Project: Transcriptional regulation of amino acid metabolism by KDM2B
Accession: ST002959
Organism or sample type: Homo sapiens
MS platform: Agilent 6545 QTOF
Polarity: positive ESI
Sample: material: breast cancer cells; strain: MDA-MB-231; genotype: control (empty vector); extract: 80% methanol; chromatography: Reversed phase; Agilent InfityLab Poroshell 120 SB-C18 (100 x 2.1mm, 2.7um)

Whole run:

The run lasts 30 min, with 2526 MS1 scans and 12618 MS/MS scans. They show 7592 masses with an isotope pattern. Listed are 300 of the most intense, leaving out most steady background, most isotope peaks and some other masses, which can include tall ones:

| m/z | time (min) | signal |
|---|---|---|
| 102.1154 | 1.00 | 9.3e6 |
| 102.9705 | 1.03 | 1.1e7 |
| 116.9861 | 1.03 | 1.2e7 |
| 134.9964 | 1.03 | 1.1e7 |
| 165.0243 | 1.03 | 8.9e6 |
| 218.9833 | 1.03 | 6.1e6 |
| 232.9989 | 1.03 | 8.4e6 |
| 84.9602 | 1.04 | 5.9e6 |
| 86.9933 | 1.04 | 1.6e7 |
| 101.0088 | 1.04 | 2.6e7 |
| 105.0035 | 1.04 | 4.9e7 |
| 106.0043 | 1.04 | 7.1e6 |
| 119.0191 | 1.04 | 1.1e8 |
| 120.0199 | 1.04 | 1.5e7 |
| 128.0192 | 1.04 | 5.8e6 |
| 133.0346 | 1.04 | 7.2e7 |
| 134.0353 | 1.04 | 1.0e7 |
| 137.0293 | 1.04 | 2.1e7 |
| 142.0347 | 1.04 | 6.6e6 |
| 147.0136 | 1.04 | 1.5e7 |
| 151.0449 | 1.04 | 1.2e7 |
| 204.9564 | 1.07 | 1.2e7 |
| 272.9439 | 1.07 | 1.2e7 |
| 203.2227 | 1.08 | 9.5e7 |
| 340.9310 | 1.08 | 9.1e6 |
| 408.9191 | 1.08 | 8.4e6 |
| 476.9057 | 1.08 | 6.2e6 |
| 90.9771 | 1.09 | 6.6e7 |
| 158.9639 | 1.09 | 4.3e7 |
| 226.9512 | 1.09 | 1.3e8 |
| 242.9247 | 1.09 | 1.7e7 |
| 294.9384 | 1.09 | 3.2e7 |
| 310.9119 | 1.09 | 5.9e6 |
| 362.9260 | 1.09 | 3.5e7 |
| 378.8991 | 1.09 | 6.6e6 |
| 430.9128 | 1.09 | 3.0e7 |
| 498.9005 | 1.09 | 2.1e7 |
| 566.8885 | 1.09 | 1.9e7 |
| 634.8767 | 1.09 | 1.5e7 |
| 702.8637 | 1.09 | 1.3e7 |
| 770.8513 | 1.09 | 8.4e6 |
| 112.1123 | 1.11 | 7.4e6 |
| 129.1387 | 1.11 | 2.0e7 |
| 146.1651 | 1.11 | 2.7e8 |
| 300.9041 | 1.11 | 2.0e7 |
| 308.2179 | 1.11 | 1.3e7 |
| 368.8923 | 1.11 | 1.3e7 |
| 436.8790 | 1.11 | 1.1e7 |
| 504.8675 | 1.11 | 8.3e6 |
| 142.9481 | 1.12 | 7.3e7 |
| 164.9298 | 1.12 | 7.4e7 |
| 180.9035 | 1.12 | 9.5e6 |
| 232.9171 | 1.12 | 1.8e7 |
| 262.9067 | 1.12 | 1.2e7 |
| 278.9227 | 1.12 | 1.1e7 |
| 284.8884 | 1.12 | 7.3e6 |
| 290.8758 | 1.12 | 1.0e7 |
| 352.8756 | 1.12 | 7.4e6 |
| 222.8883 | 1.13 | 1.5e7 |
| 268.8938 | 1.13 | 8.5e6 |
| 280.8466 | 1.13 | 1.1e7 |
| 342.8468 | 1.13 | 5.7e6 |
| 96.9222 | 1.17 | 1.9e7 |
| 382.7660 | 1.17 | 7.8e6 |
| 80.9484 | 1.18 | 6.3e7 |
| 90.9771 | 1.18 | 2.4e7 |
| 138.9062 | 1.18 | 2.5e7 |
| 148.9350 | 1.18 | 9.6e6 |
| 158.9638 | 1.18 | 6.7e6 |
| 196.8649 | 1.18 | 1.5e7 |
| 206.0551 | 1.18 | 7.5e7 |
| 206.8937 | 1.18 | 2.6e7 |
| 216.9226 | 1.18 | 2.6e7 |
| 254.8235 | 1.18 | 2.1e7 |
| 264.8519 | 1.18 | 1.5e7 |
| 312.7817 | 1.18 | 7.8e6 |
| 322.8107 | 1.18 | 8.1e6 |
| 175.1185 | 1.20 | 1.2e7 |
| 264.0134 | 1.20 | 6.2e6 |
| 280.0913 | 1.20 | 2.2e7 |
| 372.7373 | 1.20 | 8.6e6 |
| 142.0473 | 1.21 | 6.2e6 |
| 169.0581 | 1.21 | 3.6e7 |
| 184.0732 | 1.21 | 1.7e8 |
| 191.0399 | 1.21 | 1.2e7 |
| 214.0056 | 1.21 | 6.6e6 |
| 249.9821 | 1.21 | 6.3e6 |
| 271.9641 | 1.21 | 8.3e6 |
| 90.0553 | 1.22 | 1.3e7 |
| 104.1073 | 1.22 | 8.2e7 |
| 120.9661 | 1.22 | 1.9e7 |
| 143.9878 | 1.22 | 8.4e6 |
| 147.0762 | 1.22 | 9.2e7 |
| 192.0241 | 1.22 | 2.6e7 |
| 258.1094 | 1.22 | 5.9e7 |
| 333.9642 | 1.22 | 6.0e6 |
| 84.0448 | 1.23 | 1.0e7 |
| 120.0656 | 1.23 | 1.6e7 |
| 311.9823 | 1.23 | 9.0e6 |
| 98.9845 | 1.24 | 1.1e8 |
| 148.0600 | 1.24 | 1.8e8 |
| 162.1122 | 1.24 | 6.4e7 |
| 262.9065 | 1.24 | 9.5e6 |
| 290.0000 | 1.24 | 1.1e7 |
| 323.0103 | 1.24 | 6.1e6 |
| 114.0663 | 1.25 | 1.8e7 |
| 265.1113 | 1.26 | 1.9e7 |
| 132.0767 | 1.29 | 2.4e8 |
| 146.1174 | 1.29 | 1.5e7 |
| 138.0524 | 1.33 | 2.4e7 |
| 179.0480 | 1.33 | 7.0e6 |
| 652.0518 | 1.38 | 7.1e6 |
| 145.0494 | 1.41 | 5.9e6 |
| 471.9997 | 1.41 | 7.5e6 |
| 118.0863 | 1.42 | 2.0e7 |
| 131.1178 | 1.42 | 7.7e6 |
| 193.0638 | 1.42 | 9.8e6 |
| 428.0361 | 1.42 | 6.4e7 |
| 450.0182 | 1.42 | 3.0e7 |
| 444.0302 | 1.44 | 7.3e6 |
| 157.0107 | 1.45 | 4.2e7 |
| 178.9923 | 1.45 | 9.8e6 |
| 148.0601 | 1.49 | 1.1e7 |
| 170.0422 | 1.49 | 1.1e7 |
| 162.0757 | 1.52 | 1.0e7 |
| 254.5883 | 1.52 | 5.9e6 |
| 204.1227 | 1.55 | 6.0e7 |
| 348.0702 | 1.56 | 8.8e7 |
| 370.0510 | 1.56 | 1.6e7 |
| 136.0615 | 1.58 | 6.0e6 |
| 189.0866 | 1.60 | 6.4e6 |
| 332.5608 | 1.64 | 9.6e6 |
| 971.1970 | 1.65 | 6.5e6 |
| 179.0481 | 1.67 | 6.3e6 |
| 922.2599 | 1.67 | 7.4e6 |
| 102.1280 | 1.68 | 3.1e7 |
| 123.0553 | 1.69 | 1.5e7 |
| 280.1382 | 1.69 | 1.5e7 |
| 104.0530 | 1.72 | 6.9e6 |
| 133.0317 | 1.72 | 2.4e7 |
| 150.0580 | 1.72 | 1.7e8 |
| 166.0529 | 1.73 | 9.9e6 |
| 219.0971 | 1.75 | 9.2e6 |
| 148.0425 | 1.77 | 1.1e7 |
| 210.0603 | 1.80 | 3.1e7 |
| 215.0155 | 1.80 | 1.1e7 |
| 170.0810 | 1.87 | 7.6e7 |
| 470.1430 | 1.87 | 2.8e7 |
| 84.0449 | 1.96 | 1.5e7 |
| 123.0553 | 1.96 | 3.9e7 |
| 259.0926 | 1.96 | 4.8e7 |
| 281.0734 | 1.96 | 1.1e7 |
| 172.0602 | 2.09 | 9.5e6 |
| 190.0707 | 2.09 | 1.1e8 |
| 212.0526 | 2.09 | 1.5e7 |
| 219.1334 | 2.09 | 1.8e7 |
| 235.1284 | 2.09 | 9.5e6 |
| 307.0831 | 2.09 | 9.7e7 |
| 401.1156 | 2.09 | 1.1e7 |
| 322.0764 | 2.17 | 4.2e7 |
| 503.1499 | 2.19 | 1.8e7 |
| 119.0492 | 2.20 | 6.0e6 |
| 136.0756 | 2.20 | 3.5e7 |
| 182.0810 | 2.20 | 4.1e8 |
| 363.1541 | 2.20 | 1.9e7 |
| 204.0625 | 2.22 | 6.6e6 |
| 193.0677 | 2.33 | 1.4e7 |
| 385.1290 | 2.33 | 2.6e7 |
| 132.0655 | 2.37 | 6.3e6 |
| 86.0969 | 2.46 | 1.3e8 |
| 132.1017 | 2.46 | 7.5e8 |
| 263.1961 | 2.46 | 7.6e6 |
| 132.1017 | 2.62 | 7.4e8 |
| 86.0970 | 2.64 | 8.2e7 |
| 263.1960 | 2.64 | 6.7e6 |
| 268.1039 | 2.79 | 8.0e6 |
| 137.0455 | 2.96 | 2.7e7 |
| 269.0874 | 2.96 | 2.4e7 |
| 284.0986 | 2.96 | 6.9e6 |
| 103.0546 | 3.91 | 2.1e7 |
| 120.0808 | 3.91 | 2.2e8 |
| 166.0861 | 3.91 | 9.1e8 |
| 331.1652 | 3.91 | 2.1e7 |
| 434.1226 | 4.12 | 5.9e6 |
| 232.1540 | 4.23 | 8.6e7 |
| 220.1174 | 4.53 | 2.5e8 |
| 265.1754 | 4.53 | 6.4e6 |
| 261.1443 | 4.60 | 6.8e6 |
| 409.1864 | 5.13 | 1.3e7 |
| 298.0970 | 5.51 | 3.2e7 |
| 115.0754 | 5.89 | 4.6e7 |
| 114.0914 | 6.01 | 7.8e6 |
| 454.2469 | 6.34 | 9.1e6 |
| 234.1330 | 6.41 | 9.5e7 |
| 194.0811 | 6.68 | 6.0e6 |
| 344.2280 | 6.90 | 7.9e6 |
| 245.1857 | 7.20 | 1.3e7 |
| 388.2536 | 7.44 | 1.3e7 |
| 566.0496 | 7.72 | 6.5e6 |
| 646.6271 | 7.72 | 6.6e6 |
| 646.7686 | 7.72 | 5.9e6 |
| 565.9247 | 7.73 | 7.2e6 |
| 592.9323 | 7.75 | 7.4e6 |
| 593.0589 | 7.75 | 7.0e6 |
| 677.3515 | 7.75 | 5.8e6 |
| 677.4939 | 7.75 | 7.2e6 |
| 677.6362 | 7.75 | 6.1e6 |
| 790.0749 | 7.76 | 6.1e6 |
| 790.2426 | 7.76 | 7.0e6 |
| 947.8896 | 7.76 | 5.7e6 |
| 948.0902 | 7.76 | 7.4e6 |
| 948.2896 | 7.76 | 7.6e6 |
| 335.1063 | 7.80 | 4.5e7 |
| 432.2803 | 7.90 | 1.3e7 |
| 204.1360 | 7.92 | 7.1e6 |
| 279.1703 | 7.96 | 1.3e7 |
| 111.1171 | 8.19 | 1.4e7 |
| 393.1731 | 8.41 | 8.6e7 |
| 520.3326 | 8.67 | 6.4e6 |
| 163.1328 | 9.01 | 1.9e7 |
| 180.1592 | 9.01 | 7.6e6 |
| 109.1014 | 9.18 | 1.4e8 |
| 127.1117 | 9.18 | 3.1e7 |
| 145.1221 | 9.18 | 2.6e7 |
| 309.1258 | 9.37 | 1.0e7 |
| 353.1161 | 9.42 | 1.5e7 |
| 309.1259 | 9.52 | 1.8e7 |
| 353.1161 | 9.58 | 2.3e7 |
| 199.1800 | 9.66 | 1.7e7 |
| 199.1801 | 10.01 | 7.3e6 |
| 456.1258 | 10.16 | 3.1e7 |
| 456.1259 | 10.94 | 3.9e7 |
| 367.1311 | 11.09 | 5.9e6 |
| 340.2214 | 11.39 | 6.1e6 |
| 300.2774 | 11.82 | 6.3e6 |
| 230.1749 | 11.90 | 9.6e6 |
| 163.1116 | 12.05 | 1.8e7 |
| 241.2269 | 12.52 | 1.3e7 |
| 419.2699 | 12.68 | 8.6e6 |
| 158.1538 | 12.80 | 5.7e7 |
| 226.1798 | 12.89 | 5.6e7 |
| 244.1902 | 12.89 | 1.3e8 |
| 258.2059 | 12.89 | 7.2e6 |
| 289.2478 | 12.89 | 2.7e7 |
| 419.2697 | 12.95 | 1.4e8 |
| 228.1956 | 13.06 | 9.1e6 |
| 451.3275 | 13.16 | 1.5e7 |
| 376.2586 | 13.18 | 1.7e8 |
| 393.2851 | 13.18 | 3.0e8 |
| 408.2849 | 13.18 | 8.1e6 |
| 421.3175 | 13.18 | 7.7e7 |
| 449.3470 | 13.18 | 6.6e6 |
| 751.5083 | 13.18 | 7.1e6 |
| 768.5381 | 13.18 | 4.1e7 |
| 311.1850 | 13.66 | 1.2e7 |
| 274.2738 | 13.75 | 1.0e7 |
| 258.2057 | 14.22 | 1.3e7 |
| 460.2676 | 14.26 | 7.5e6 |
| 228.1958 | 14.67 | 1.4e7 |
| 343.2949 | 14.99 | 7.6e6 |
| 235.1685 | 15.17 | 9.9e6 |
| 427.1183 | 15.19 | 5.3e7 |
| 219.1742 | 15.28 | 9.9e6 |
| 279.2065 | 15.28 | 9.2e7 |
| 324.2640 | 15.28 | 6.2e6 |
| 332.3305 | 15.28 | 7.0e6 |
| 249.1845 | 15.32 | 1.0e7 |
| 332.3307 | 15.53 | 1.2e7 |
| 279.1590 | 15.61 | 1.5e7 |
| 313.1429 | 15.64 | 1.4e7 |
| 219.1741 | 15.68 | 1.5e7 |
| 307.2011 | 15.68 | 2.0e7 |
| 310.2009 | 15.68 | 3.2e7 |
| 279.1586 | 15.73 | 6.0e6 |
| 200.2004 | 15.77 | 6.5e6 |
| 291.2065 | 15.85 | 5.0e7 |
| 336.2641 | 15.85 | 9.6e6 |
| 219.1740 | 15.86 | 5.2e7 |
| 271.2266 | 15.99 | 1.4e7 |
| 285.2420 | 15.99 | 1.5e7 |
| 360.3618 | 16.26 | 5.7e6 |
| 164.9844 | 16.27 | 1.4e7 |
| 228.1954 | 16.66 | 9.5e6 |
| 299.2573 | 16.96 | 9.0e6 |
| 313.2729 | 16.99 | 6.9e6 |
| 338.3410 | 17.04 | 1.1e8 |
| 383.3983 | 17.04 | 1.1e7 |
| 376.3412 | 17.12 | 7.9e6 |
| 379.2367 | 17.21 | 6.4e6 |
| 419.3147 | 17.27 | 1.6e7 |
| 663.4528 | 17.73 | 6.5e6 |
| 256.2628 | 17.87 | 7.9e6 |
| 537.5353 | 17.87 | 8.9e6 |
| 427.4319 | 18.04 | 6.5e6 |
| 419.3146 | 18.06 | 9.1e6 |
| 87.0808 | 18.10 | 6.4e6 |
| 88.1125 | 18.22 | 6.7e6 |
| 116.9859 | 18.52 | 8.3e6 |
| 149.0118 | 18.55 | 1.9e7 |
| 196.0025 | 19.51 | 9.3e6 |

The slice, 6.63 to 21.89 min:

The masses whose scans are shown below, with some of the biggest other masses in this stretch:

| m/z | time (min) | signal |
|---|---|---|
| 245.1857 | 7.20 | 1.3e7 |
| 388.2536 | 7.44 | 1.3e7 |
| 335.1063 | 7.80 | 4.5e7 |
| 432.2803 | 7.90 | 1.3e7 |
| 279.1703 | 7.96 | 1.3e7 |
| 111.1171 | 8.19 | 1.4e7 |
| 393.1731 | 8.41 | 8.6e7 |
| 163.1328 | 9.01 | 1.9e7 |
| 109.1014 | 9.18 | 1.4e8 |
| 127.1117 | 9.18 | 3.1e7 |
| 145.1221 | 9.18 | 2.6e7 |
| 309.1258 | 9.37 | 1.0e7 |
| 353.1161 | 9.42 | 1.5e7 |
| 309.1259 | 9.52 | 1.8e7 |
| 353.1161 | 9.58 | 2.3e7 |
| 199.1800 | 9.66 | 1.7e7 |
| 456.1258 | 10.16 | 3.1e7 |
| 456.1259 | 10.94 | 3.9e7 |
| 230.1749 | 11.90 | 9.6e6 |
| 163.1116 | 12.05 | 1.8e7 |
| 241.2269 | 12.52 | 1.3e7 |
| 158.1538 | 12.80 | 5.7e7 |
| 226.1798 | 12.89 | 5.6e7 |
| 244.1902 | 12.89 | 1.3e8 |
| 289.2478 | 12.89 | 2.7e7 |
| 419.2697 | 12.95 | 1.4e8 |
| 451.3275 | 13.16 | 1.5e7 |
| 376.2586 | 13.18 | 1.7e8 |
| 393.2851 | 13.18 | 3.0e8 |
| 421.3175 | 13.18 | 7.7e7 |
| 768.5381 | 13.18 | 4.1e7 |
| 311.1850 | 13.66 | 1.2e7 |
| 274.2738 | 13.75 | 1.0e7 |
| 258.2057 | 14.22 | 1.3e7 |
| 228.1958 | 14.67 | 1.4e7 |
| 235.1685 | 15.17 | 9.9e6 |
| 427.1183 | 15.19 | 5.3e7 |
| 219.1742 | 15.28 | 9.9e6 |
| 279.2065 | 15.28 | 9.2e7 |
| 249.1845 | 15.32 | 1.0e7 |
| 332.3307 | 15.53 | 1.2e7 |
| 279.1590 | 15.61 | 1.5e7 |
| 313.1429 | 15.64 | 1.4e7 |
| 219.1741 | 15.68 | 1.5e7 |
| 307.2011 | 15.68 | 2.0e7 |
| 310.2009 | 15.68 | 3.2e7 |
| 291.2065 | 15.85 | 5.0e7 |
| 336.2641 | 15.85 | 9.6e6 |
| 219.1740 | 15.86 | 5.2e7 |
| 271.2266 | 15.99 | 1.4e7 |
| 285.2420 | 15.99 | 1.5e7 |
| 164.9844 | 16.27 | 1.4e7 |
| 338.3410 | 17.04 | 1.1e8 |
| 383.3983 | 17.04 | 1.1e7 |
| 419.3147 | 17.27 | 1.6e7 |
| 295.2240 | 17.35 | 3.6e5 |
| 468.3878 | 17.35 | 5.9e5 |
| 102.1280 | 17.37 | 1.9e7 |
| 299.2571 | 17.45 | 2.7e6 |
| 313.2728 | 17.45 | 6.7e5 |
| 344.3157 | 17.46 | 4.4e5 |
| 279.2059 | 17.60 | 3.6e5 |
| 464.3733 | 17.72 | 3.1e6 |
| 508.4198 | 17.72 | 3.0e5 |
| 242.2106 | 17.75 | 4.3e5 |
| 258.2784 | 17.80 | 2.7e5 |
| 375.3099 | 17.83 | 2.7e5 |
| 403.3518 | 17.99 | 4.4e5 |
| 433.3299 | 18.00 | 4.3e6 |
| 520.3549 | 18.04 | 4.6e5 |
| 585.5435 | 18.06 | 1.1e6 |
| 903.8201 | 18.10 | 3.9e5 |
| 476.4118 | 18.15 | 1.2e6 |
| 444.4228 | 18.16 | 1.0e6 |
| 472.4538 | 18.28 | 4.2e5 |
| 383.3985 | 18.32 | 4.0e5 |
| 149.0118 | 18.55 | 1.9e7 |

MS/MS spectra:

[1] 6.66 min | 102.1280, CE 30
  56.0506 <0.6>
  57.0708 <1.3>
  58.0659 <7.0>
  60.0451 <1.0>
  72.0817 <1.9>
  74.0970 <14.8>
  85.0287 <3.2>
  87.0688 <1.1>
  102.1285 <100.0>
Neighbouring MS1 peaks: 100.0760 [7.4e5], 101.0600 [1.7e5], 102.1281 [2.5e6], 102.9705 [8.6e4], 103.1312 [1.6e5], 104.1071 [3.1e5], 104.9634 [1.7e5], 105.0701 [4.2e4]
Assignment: Precursor loses C2H4 to 74.0970. [M+H]+ of C6H15N, probably Triethylamine, CCN(CC)CC.
Possible structures for C6H15N [M+H]+ (probability): Triethylamine, CCN(CC)CC, p=0.76; none of these, p=0.24

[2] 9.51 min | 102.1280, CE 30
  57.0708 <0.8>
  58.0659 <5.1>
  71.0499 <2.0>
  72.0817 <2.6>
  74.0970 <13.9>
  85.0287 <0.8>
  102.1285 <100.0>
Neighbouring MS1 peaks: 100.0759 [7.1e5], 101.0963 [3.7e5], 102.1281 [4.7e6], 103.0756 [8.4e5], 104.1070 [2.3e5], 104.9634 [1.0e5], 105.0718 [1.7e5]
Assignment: Precursor loses C2H4 to 74.0970. Fragment formulas: 74.0970 C4H12N+, 58.0659 C3H8N+. [M+H]+ of C6H15N, probably Triethylamine, CCN(CC)CC.
Possible structures for C6H15N [M+H]+ (probability): Triethylamine, CCN(CC)CC, p=0.77; none of these, p=0.23

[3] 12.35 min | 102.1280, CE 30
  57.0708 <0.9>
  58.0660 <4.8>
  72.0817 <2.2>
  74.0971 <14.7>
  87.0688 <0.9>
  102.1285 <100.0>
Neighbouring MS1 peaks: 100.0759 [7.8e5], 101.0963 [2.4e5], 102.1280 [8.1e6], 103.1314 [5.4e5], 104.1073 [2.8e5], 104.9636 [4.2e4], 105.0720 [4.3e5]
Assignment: Precursor loses C2H4 to 74.0971. [M+H]+ of C6H15N, probably Triethylamine, CCN(CC)CC.
Possible structures for C6H15N [M+H]+ (probability): Triethylamine, CCN(CC)CC, p=0.77; none of these, p=0.23

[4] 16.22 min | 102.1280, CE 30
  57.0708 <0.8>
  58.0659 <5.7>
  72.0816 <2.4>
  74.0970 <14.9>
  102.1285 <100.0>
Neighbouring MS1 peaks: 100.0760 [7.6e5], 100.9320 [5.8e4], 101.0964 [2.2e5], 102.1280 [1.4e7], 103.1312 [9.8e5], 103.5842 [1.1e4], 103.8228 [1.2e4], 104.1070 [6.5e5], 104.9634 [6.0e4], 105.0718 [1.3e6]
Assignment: Precursor loses C2H4 to 74.0970. [M+H]+ of C6H15N, probably Triethylamine, CCN(CC)CC.
Possible structures for C6H15N [M+H]+ (probability): Triethylamine, CCN(CC)CC, p=0.78; none of these, p=0.22

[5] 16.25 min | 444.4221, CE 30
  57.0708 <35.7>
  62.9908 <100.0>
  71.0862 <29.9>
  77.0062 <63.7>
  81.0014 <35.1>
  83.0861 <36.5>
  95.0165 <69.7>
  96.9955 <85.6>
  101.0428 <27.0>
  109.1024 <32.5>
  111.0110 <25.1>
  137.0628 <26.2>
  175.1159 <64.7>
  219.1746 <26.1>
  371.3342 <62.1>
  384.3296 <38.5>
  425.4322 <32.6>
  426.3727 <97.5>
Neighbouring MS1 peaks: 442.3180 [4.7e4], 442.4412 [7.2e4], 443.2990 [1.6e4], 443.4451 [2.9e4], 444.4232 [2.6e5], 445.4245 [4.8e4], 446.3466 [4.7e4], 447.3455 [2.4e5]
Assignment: Small ions: 83.0861 C6H11+, 71.0862 C5H11+. Formula: undetermined. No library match.

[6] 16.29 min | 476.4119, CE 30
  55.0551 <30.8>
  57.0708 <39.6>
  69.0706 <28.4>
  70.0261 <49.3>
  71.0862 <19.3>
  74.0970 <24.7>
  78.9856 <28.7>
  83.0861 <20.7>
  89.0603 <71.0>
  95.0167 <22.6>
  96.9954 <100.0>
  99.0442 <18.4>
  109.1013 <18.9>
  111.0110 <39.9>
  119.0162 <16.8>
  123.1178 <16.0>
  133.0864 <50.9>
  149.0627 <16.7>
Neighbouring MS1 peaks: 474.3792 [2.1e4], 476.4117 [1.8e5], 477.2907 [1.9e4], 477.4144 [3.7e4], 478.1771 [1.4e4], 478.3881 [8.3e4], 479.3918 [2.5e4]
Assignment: Small ions: 133.0864 C6H13O3+, 89.0603 C4H9O2+, 83.0861 C6H11+, 74.0970 C4H12N+, 69.0706 C5H9+. Possible markers: 133.0864 (polyethylene glycol unit), 89.0603 (polyethylene glycol unit). Formula: undetermined. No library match.

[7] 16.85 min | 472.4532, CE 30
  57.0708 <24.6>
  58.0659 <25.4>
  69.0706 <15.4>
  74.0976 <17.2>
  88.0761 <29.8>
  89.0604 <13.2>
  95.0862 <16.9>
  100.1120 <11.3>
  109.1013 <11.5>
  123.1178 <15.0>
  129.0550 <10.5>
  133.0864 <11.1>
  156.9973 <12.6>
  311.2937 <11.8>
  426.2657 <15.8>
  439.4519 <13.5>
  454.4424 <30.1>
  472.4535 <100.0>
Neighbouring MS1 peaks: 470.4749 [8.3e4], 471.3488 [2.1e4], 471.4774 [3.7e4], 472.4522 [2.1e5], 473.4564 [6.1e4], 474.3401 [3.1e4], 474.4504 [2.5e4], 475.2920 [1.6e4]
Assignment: Small ions: 123.1178 C9H15+, 95.0862 C7H11+, 89.0604 C4H9O2+, 88.0761 C4H10NO+, 69.0706 C5H9+. Possible markers: 89.0604 (polyethylene glycol unit). Formula: undetermined. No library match.

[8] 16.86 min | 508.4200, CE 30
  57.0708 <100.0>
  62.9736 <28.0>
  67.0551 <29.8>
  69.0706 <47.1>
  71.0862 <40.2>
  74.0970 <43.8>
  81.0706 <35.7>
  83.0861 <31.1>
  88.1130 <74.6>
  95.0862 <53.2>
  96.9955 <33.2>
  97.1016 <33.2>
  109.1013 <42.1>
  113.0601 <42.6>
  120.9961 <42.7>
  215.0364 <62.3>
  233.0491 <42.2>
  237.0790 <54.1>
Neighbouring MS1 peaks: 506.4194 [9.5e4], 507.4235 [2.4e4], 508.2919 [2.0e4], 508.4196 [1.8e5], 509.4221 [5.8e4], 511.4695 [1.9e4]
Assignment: Small ions: 113.0601 C6H9O2+, 109.1013 C8H13+, 95.0862 C7H11+, 74.0970 C4H12N+, 69.0706 C5H9+. Formula: undetermined. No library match.

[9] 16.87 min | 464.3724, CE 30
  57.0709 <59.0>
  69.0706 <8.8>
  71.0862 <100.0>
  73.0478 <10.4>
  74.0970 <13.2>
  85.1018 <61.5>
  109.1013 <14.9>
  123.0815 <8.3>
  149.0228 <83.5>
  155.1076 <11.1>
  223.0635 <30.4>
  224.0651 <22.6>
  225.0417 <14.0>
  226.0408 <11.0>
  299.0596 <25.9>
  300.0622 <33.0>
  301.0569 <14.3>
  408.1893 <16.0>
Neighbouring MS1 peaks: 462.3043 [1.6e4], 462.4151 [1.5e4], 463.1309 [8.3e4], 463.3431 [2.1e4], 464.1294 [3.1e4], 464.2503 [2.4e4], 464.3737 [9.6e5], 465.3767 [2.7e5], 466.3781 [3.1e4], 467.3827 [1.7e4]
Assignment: Ion formula probably C28H50NO4+. A better scan would help confirm this.

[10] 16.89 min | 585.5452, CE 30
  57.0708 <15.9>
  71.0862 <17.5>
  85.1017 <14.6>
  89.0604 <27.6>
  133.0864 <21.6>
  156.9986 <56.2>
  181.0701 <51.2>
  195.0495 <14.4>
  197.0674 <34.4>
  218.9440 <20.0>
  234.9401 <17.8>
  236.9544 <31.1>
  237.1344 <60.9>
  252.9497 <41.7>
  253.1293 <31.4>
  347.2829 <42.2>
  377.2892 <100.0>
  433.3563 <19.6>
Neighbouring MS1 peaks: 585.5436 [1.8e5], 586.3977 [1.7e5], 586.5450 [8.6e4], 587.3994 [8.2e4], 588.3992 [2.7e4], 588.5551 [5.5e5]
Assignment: Small ions: 133.0864 C6H13O3+, 89.0604 C4H9O2+, 85.1017 C6H13+, 71.0862 C5H11+. Possible markers: 133.0864 (polyethylene glycol unit), 89.0604 (polyethylene glycol unit). Formula: undetermined. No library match.

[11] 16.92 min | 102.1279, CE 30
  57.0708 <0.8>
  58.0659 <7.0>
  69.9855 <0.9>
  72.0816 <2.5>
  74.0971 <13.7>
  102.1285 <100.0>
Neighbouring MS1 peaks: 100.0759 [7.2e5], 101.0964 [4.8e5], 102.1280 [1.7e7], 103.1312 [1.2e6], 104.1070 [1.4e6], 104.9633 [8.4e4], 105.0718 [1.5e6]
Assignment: Precursor loses C2H4 to 74.0971. [M+H]+ of C6H15N, probably Triethylamine, CCN(CC)CC. Likely class: Organonitrogen compounds.
Possible structures for C6H15N [M+H]+ (probability): Triethylamine, CCN(CC)CC, p=0.78; none of these, p=0.22

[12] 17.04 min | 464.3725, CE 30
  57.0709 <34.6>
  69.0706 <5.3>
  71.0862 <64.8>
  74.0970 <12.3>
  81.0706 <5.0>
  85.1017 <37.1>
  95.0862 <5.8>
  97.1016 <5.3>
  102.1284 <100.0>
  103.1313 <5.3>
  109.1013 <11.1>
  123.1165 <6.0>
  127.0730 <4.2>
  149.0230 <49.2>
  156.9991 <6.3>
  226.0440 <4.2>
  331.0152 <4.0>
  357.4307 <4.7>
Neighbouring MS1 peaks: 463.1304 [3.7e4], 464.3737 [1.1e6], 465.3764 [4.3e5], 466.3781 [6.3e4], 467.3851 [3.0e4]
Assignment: Composition C28H50NO4+; not identified further.

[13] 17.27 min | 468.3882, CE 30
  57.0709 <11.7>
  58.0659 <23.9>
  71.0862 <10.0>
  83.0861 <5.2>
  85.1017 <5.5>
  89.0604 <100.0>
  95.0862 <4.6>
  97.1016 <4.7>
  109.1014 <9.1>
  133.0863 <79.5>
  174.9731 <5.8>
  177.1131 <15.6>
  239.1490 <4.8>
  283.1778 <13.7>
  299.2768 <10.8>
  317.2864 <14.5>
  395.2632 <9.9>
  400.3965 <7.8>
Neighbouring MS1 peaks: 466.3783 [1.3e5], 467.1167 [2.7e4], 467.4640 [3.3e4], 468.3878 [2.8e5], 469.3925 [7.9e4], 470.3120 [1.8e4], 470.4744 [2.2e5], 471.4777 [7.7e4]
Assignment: Composition C24H54NO7+; not identified further.

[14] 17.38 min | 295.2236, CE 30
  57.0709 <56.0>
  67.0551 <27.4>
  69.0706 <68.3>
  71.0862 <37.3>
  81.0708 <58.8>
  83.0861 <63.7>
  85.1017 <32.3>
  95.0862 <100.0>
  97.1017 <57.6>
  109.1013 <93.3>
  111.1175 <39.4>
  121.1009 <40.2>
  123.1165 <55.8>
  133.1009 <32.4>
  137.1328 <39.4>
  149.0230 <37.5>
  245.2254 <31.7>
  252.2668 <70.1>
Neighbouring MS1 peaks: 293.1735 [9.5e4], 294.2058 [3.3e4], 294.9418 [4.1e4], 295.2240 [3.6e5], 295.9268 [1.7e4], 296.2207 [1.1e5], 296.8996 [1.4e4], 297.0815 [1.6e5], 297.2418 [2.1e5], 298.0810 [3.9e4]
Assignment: Small ions: 111.1175 C8H15+, 97.1017 C7H13+, 95.0862 C7H11+, 83.0861 C6H11+, 69.0706 C5H9+. Formula: undetermined. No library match.

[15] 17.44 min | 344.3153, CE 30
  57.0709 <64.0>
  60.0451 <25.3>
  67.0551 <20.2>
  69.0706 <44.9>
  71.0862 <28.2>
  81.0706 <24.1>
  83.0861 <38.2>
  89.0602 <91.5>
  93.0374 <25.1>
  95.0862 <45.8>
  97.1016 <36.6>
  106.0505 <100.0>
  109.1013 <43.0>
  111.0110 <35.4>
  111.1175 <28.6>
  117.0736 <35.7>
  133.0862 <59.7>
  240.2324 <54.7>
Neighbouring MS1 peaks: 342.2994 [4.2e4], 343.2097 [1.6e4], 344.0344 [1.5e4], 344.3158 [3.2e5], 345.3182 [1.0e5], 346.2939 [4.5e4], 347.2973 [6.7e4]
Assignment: Composition C20H42NO3+; not identified further.

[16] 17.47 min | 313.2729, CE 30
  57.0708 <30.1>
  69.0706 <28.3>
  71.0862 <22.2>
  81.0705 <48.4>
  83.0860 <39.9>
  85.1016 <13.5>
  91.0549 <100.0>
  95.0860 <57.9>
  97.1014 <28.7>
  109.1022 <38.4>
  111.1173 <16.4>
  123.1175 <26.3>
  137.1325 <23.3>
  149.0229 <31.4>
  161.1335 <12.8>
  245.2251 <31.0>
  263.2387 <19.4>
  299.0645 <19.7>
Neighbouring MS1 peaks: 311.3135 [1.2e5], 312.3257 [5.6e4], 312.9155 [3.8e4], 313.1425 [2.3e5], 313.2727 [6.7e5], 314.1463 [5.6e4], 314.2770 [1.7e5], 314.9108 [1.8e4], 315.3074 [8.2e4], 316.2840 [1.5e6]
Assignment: Composition C19H37O3+; not identified further.
Possible structures for C19H36O3 [M+H]+ (probability): CCCCCCCCC1OC1CCCCCCCC(=O)OC, p=0.11; none of these, p=0.89

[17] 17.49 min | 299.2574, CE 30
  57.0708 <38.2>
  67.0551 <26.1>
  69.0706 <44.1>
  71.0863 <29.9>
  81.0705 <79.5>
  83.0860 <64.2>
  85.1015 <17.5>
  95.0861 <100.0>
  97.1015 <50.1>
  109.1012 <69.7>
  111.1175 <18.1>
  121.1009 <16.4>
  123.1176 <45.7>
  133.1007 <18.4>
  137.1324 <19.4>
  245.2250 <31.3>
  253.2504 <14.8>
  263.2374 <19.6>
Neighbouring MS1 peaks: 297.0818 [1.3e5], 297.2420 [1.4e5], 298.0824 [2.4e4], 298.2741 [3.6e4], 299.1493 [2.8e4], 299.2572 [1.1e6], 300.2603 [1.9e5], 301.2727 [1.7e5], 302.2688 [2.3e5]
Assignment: Composition C18H35O3+; not identified further.

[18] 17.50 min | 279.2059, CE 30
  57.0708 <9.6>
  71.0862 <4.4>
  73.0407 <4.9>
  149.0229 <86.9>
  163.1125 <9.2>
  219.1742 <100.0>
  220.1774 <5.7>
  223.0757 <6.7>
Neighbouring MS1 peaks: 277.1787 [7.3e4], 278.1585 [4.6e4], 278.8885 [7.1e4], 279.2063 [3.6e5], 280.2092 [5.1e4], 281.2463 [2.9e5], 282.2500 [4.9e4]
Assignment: Assigned ions: 219.1742 C15H23O+, 163.1125 C11H15O+, 73.0407 C2H5N2O+, 57.0708 C4H9+. Ion C16H27N2O2+, likely [M+H]+ of C16H26N2O2; structure open. Likely class: Benzene and substituted derivatives.
Possible structures for C16H26N2O2 [M+H]+ (probability): (3,5-ditert-butyl-4-hydroxyphenyl)methylurea, CC(C)(C)c1cc(CNC(N)=O)cc(C(C)(C)C)c1O, p=0.26; CN(Cc1cc(C(C)(C)C)c(O)c(C(C)(C)C)c1)N=O (in silico), p=0.12; none of these, p=0.62

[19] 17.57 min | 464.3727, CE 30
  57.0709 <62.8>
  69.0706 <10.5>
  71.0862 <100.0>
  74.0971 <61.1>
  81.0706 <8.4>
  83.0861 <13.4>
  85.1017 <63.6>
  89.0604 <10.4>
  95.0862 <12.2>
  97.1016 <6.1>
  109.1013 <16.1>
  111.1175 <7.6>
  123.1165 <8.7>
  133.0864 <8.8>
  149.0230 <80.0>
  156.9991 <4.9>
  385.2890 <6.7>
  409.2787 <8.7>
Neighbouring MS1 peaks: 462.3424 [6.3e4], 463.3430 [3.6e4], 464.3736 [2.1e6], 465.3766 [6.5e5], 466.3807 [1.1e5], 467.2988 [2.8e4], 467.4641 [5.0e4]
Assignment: Composition C28H50NO4+; not identified further.

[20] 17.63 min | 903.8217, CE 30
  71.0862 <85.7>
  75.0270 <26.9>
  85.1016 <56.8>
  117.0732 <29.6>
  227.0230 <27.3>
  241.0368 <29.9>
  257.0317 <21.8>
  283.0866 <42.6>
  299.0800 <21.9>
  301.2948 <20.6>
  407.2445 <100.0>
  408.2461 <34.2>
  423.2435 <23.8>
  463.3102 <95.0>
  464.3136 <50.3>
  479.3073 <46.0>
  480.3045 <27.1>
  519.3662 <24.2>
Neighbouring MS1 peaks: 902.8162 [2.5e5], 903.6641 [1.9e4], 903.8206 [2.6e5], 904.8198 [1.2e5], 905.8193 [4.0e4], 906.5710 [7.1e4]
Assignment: Small ions: 85.1016 C6H13+, 71.0862 C5H11+. Formula: undetermined. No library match.

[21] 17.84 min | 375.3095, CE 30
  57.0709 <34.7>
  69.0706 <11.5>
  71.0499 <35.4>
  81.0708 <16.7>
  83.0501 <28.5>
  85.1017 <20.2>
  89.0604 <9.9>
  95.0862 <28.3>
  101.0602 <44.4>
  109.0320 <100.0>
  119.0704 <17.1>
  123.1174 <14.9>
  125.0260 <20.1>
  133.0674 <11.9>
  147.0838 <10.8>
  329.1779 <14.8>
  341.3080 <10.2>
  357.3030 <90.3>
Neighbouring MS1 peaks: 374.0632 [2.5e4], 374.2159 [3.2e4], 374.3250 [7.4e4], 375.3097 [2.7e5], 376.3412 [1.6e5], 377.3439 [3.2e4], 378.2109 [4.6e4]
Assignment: Ion C21H43O5+, likely [M+H]+ of C21H42O5; structure open.

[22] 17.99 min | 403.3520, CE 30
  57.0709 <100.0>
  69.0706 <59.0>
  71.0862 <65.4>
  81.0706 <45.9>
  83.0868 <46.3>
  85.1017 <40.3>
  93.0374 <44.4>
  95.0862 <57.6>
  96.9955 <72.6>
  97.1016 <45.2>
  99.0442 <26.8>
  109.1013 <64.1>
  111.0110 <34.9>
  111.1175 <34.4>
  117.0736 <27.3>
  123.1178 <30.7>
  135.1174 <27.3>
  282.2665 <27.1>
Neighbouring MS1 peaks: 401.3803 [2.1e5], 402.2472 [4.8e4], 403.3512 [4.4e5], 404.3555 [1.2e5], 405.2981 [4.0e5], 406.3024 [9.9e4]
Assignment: Small ions: 109.1013 C8H13+, 95.0862 C7H11+, 81.0706 C6H9+, 71.0862 C5H11+, 69.0706 C5H9+. Formula: undetermined. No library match.

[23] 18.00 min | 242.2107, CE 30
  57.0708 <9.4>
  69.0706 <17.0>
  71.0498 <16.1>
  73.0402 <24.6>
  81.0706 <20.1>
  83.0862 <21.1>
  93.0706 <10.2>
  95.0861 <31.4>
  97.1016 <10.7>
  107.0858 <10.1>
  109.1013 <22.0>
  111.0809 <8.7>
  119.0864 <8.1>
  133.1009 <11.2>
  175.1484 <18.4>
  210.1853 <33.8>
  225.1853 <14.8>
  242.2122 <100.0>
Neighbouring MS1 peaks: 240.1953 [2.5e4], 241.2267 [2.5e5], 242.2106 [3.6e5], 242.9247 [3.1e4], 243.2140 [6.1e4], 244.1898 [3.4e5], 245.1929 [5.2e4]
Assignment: Precursor loses NH3 to 225.1853, CH4O to 210.1853. Fragments: 210.1853 C13H24NO+, 95.0861 C7H11+. Ion C14H28NO2+, likely [M+H]+ of C14H27NO2; structure open.
Possible structures for C14H27NO2 [M+H]+ (probability): methyl (Z)-13-aminotridec-8-enoate, COC(=O)CCCCCCC=CCCCCN, p=0.23; none of these, p=0.77

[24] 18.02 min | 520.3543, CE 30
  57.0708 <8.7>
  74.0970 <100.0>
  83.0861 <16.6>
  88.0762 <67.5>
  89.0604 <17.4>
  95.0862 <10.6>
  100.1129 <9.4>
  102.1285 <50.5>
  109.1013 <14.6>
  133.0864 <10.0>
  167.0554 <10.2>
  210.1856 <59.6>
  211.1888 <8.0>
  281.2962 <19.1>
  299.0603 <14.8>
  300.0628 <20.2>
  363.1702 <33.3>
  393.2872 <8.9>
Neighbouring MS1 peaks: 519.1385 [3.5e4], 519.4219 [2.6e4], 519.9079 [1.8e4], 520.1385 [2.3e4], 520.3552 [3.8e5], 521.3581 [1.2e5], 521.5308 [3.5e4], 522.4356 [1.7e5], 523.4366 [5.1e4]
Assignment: Small ions: 102.1285 C6H16N+, 89.0604 C4H9O2+, 88.0762 C4H10NO+, 83.0861 C6H11+, 74.0970 C4H12N+. Possible markers: 89.0604 (polyethylene glycol unit). Formula: undetermined. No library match.

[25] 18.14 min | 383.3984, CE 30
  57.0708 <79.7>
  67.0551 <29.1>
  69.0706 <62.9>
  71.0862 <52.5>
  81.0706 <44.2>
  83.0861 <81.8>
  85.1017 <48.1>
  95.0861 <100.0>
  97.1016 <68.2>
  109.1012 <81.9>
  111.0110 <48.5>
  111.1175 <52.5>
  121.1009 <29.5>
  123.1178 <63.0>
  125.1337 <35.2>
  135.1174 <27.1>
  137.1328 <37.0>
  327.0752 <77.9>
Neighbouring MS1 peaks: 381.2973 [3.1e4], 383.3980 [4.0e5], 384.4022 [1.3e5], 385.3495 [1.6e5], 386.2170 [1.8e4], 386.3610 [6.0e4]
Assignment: Ion formula probably C24H51N2O+. This ion alone may not settle the call.

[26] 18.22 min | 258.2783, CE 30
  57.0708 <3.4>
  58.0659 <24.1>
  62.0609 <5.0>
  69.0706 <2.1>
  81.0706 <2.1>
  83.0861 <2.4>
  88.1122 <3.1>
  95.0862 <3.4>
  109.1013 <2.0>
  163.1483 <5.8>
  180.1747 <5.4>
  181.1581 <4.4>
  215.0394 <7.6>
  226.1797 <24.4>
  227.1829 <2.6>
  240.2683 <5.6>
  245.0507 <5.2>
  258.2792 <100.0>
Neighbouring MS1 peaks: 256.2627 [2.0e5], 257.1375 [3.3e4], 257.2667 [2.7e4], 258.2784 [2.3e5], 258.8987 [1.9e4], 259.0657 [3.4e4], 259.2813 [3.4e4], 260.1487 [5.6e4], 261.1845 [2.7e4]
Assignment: Precursor loses H2O to 240.2683. Fragments: 95.0862 C7H11+, 88.1122 C5H14N+, 83.0861 C6H11+, 62.0609 C2H8NO+, 58.0659 C3H8N+, 57.0708 C4H9+. Composition C16H36NO+; not identified further.

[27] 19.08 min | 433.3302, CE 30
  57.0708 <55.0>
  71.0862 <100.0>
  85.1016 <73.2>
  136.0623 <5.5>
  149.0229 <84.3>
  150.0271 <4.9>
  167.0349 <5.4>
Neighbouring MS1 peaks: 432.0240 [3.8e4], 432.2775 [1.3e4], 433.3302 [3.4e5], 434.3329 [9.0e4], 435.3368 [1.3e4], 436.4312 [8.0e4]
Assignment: Ion C27H45O4+, likely [M+H]+ of C27H44O4; structure open.
Possible structures for C27H44O4 [M+H]+ (probability): CC(C)CCCCCCCOC(=O)c1ccccc1C(=O)OCCCCCCC(C)C, p=0.14; 2-O-decyl 1-O-nonyl benzene-1,2-dicarboxylate, CCCCCCCCCCOC(=O)c1ccccc1C(=O)OCCCCCCCCC, p=0.09; none of these, p=0.77

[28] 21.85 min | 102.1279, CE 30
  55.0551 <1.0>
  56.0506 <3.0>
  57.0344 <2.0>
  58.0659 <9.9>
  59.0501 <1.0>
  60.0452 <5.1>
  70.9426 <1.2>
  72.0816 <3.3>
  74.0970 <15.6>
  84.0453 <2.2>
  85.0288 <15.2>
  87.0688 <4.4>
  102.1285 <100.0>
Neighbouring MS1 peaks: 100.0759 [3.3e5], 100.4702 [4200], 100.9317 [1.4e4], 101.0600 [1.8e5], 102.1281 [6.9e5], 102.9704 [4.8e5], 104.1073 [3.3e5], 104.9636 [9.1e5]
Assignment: Precursor loses C2H4 to 74.0970. Ion C6H16N+, likely [M+H]+ of C6H15N; structure open.

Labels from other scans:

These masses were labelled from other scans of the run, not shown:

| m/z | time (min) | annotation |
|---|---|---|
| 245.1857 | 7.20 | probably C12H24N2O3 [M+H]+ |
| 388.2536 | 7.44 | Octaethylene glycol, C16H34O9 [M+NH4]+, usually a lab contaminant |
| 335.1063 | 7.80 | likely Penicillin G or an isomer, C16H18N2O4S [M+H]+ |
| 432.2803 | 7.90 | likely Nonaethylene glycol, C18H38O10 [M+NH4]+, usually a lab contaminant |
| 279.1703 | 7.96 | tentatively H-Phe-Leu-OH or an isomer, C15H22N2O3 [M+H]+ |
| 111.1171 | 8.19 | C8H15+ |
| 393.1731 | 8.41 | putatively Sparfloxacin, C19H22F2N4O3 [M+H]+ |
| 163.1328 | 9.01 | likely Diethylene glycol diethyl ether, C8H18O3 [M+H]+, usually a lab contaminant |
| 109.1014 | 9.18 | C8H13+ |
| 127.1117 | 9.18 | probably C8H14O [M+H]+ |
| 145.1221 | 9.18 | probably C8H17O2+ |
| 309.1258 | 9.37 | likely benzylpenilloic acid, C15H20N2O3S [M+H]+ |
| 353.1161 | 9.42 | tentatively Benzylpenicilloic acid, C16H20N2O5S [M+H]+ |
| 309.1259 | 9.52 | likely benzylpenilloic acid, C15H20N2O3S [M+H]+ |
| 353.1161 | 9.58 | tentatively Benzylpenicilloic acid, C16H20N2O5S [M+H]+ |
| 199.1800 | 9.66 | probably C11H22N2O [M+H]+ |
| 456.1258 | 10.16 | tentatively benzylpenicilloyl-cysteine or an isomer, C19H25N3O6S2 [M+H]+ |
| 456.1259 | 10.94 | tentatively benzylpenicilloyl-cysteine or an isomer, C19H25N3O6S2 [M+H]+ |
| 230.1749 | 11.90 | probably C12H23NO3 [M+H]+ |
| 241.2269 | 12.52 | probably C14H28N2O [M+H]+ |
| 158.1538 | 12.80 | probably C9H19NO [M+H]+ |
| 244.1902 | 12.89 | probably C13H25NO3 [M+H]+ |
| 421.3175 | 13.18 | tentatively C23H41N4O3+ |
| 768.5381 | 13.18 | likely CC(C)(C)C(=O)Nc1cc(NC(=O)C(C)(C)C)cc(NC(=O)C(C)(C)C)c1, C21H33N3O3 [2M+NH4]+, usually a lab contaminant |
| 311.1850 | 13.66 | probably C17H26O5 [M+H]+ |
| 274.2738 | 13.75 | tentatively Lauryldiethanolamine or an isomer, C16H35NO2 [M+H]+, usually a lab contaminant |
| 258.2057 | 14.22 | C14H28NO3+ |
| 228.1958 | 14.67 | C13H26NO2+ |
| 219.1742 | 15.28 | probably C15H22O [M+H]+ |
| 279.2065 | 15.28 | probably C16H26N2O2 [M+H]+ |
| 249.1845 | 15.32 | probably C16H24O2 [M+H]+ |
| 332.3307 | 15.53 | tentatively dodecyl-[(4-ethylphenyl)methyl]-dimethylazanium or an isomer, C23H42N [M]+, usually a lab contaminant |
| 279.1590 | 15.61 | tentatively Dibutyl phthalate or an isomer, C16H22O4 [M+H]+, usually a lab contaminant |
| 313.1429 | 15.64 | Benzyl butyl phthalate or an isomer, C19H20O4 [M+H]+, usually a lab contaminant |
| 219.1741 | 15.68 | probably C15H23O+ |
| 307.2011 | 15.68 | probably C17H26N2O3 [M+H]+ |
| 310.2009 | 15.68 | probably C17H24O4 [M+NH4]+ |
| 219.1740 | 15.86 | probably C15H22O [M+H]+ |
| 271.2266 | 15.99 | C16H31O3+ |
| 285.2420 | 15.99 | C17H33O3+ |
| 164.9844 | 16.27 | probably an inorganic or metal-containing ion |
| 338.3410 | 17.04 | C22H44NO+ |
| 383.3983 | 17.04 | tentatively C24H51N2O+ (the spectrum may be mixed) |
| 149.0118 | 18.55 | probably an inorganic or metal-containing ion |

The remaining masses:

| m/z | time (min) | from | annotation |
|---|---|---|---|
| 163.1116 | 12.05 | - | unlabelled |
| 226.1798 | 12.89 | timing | probably [M+H-H2O]+ of the molecule that gives 244.1902 (C13H25NO3) |
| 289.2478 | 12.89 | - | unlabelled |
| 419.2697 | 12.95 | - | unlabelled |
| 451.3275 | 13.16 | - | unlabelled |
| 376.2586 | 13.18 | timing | probably [M+H]+ of the molecule that gives 768.5381 (C21H33N3O3), usually a lab contaminant |
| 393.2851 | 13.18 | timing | probably [M+NH4]+ of the molecule that gives 768.5381 (C21H33N3O3), usually a lab contaminant |
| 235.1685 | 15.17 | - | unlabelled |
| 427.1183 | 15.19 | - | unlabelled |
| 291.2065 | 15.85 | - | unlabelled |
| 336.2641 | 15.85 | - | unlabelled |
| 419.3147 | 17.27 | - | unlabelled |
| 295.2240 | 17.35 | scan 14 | unlabelled |
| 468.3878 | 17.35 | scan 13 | C24H54NO7+ |
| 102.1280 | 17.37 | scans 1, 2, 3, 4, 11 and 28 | likely Triethylamine, C6H15N [M+H]+, usually a lab contaminant |
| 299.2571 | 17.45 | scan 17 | C18H35O3+ |
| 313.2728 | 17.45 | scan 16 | C19H37O3+ |
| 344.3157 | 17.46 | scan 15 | C20H42NO3+ |
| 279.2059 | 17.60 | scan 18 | probably C16H26N2O2 [M+H]+ |
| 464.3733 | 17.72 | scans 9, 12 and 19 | tentatively C28H50NO4+ |
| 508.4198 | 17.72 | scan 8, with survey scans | probably an isotope peak of 506.4196 |
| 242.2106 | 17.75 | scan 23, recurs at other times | probably C14H27NO2 [M+H]+ (perhaps background, or a peak's tail) |
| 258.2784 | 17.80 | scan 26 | probably C16H36NO+ |
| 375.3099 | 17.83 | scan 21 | probably C21H42O5 [M+H]+ |
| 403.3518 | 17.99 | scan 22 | unlabelled |
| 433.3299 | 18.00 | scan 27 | probably C27H44O4 [M+H]+ |
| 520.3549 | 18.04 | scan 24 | unlabelled |
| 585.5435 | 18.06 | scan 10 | unlabelled |
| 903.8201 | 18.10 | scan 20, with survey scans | probably an isotope peak of 902.8188 |
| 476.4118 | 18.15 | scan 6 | unlabelled |
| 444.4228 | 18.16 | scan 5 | unlabelled |
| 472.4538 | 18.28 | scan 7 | unlabelled |
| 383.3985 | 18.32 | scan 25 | tentatively C24H51N2O+ |

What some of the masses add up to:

- At 12.89 min, 2 masses probably come from one molecule, C13H25NO3: 244.1902 [M+H]+ and 226.1798 [M+H-H2O]+.
- At 13.18 min, 3 masses probably come from one molecule, likely CC(C)(C)C(=O)Nc1cc(NC(=O)C(C)(C)C)cc(NC(=O)C(C)(C)C)c1 (C21H33N3O3), usually a lab contaminant: 768.5381 [2M+NH4]+, 376.2586 [M+H]+ and 393.2851 [M+NH4]+.